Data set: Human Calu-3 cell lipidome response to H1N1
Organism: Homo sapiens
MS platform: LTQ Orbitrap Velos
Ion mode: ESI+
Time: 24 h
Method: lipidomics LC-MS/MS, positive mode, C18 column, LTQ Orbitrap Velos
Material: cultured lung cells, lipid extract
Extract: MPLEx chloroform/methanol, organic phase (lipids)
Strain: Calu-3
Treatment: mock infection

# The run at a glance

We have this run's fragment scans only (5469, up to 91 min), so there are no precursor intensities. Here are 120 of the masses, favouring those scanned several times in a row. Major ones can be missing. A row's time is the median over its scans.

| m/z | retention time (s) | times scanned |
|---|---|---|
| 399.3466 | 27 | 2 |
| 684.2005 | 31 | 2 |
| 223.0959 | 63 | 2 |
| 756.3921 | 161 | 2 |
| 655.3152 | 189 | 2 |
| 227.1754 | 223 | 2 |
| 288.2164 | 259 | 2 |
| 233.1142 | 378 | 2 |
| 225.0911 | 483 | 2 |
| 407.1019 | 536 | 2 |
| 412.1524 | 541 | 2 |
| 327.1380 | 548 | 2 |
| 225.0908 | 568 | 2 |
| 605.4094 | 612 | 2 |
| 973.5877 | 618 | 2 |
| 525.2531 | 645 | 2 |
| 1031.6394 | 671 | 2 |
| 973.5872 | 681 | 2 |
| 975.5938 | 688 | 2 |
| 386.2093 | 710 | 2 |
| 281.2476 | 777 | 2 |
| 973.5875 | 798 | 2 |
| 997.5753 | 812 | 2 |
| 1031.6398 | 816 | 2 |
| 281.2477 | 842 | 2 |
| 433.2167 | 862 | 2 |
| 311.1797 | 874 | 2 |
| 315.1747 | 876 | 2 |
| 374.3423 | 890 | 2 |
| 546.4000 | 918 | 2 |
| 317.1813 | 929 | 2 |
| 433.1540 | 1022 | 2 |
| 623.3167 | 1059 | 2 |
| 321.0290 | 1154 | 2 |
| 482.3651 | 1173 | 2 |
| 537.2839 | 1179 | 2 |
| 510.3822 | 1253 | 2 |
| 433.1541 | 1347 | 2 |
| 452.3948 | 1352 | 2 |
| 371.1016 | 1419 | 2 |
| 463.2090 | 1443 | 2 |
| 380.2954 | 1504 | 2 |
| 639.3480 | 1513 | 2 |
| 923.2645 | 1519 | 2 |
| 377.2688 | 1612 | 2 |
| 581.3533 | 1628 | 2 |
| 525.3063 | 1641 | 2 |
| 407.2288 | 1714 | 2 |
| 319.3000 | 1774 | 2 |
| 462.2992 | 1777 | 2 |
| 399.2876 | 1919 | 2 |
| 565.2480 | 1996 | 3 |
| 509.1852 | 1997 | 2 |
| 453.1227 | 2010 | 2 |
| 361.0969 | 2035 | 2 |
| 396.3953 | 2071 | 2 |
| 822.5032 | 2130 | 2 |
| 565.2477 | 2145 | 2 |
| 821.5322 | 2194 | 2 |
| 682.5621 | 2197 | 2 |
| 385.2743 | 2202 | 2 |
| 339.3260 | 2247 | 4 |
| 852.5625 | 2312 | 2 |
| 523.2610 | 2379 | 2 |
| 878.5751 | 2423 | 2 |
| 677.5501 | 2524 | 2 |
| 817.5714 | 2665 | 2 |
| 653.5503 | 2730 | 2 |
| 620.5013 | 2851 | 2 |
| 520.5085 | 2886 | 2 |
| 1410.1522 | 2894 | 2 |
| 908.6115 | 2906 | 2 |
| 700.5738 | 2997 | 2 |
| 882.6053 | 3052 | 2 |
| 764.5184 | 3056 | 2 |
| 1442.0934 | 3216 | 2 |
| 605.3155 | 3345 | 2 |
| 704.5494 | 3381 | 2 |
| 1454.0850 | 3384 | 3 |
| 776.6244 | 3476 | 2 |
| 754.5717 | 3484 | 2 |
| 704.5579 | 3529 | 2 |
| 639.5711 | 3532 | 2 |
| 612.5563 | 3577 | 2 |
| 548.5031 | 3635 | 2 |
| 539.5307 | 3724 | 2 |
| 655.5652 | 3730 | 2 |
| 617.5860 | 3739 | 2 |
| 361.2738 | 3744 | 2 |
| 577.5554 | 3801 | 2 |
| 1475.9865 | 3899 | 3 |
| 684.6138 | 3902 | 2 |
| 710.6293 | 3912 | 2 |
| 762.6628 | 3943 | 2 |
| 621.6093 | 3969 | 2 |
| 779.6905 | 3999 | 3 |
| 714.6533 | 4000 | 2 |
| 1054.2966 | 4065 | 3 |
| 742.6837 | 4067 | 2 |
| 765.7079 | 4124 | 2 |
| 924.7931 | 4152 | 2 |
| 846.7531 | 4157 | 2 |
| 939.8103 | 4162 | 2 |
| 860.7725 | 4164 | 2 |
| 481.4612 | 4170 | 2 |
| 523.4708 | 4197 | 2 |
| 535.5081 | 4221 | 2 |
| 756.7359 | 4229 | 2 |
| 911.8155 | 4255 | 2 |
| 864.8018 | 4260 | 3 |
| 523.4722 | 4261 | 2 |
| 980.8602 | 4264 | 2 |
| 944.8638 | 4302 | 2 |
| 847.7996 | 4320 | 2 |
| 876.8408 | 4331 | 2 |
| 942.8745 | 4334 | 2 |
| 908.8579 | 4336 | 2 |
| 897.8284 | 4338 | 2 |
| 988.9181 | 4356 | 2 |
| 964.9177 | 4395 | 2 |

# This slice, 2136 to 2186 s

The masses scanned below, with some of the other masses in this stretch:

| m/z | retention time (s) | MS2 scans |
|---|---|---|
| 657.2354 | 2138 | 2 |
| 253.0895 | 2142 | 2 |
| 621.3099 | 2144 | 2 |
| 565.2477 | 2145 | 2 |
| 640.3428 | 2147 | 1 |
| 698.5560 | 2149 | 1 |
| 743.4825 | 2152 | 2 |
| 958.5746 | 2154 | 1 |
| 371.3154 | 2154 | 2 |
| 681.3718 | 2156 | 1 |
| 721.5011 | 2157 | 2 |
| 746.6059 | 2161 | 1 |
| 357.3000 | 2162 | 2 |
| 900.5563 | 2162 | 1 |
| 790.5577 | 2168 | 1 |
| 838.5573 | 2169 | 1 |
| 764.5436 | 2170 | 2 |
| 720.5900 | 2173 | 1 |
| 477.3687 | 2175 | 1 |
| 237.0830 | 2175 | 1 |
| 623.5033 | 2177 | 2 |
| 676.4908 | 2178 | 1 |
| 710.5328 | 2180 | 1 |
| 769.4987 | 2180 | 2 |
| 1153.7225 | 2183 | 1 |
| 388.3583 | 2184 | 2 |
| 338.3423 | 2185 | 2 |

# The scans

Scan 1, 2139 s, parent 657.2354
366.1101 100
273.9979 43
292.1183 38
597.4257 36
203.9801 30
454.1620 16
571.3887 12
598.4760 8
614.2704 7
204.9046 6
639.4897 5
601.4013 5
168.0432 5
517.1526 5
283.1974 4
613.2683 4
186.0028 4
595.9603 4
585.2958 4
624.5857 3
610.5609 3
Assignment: Ion C25H41N2O18+, likely [M+H-H2O]+ of C25H42N2O19; structure open. Estimated probability 0.93. Likely class: Organooxygen compounds. This scan alone may not settle the call.
Structure candidates for C25H42N2O19 [M+H-H2O]+, most likely first: 9% Adgggg, CC(=O)NC1C(O)CC(OC2C(O)C(CO)OC(OC3C(O)C(CO)OC(O)C3NC(C)=O)C2O)(C(=O)O)OC1C(O)C(O)CO; 8% beta-Galp-(1->3)-[beta-Neup5Ac-(2->6)]-GalpNAc, CC(=O)NC1C(O)CC(OCC2OC(O)C(NC(C)=O)C(OC3OC(CO)C(O)C(O)C3O)C2O)(C(=O)O)OC1C(O)C(O)CO; 7% 3'-SLN, CC(=O)NC1C(O)OC(CO)C(OC2OC(CO)C(O)C(OC3(C(=O)O)CC(O)C(NC(C)=O)C(C(O)C(O)CO)O3)C2O)C1O; 7% CC(=O)NC1C(O)OC(COC2(C(=O)O)CC(O)C(NC(C)=O)C(C(O)C(O)CO)O2)C(OC2OC(CO)C(O)C(O)C2O)C1O; 69% none of these
Assigned peaks: 292.1183 C15H18NO5+; 517.1526 C17H29N2O16+

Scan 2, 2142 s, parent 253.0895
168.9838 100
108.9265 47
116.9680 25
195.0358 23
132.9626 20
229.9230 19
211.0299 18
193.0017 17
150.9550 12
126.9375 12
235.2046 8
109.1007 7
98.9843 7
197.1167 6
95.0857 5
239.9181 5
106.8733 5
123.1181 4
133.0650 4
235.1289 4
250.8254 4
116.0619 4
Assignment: Fragments with one fitting formula: 109.1007 C8H13+, 95.0857 C7H11+.

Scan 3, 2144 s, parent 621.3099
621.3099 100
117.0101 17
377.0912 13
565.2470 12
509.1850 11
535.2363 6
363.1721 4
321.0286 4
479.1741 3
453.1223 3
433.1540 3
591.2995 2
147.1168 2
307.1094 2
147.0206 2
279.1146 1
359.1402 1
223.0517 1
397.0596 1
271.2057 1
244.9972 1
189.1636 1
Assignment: Precursor loses CH2O to 591.2995, C4H8 to 565.2470. Fragments with one fitting formula: 147.1168 C11H15+. Candidate ion formulas, none certain: C33H51O7P2+ 0.22.

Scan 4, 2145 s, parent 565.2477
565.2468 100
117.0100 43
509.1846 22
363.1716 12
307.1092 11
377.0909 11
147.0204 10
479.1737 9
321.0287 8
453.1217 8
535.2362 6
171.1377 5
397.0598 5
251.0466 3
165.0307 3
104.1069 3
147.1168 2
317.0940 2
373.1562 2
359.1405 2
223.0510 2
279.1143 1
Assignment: Precursor loses CH2O to 535.2362, C4H8 to 509.1846. Fragments with one fitting formula: 147.1168 C11H15+, 104.1069 C5H14NO+.

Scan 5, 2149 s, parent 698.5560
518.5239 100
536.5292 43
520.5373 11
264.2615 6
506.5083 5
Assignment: Likely inorganic or metal-containing ion. Estimated probability 0.80.

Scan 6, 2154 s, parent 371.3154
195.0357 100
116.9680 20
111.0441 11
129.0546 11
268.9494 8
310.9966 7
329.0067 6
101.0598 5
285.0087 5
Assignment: Composition C22H43O4+; not identified further. Some main peaks are unassigned, so the spectrum may be mixed.

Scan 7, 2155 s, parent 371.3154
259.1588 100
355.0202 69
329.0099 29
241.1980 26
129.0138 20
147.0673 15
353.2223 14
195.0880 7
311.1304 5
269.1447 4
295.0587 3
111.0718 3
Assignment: Composition C22H43O4+; not identified further. This scan alone may not settle the call. Some main peaks are unassigned, so the spectrum may be mixed.

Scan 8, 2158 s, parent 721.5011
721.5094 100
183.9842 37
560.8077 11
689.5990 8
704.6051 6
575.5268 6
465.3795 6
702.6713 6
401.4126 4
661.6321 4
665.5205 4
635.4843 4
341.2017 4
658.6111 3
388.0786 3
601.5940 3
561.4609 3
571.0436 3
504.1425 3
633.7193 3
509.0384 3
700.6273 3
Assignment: Candidate ion formulas, none certain: C38H74O10P+ 0.25.

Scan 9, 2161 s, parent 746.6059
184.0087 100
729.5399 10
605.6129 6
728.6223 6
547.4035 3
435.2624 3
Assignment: Ion formula probably C42H85NO7P+. This scan alone may not settle the call.

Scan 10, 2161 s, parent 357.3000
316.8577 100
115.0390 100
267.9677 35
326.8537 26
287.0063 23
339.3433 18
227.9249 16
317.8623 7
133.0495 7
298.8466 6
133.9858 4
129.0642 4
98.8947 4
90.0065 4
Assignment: Ion formula probably C21H41O4+. Some main peaks are unassigned, so the spectrum may be mixed.

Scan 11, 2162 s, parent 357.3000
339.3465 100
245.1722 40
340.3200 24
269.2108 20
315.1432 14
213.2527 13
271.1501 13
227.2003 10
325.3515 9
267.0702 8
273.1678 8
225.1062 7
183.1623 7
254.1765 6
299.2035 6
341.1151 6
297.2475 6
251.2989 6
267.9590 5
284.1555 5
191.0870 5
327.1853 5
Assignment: Ion formula probably C21H41O4+.

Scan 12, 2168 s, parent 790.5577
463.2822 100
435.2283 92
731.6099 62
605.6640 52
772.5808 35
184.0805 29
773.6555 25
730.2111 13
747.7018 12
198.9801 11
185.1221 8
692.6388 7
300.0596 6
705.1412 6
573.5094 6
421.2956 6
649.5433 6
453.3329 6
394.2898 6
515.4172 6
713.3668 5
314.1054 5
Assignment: Ion formula probably C42H81NO10P+. This scan alone may not settle the call.

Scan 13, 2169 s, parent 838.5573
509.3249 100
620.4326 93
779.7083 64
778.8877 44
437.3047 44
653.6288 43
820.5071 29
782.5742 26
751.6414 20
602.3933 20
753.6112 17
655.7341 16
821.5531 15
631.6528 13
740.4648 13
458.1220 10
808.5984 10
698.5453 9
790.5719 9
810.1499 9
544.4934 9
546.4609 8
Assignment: Ion formula probably C46H81NO10P+. This ion alone may not settle the call.

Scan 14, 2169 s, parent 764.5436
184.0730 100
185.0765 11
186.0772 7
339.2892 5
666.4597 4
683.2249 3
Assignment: A weak lead: PS 34:0, C40H78NO10P, [M+H]+. This scan alone may not settle the call. Estimated probability 0.69.
Assigned peaks: 184.0730 C5H15NO4P+; 339.2892 C21H39O3+

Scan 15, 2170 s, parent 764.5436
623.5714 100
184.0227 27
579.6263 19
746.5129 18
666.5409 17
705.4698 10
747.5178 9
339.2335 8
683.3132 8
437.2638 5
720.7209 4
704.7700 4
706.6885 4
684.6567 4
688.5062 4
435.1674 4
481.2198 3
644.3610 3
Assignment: Ion formula probably C40H79NO10P+. This scan alone may not settle the call.

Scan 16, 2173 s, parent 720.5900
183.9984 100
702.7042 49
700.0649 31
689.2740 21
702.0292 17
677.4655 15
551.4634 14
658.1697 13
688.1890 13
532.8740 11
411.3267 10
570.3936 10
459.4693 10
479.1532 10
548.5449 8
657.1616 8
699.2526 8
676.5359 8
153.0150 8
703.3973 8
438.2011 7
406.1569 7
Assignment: Ion formula probably C40H83NO7P+. This scan alone may not settle the call.

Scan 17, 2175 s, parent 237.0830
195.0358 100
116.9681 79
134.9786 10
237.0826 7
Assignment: Likely inorganic or metal-containing ion. Estimated probability 0.93.

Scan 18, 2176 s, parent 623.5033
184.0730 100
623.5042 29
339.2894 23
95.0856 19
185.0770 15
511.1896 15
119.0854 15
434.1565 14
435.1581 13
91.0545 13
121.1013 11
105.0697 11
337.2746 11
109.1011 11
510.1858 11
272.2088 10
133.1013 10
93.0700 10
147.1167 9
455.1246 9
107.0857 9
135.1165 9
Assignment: Fragments with one fitting formula: 147.1167 C11H15+, 135.1165 C10H15+, 133.1013 C10H13+, 121.1013 C9H13+, 119.0854 C9H11+, 109.1011 C8H13+, 107.0857 C8H11+, 105.0697 C8H9+, 95.0856 C7H11+, 93.0700 C7H9+, 91.0545 C7H7+. Candidate ion formulas, none certain: C41H67O4+ 0.36.

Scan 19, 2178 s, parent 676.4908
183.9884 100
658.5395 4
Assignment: Ion formula probably C36H71NO8P+.

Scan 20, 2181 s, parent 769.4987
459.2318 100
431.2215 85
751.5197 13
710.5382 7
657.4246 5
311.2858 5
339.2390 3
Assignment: Ion formula probably C40H75NaO10P+. This scan alone may not settle the call.

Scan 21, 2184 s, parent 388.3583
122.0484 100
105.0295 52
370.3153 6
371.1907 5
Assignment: Composition C26H46NO+; not identified further. This scan alone may not settle the call.

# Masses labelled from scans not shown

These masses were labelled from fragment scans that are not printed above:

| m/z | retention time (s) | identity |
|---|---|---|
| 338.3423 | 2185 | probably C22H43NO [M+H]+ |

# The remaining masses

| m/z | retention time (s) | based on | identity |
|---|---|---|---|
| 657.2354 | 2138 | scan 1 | probably C25H42N2O19 [M+H-H2O]+ |
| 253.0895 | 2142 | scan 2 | no label |
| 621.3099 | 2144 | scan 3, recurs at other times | no label (perhaps background, or a peak's tail) |
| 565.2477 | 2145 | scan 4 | no label |
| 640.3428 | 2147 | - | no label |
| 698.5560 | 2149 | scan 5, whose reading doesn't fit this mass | no label |
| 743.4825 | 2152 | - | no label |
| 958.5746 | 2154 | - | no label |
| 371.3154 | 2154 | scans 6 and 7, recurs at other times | probably C22H43O4+ (the spectrum may be mixed) (perhaps background, or a peak's tail) |
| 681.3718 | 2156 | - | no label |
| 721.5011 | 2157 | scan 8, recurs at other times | no label (perhaps background, or a peak's tail) |
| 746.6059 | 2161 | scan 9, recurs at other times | tentatively C42H85NO7P+ (perhaps background, or a peak's tail) |
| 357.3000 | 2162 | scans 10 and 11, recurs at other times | tentatively C21H41O4+ (the spectrum may be mixed) (perhaps background, or a peak's tail) |
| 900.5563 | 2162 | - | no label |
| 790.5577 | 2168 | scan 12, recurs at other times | tentatively C42H81NO10P+ (perhaps background, or a peak's tail) |
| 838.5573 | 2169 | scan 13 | tentatively C46H81NO10P+ |
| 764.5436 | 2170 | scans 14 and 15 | tentatively PS 34:0, C40H78NO10P [M+H]+ |
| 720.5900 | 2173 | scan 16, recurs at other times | tentatively C40H83NO7P+ (perhaps background, or a peak's tail) |
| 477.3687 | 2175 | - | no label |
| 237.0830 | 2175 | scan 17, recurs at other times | probably an inorganic or metal-containing ion (perhaps background, or a peak's tail) |
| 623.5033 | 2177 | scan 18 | no label |
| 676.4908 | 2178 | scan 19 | tentatively C36H71NO8P+ |
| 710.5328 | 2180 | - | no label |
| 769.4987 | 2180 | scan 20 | tentatively C40H75NaO10P+ |
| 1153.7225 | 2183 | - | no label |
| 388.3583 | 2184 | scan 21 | probably C26H46NO+ |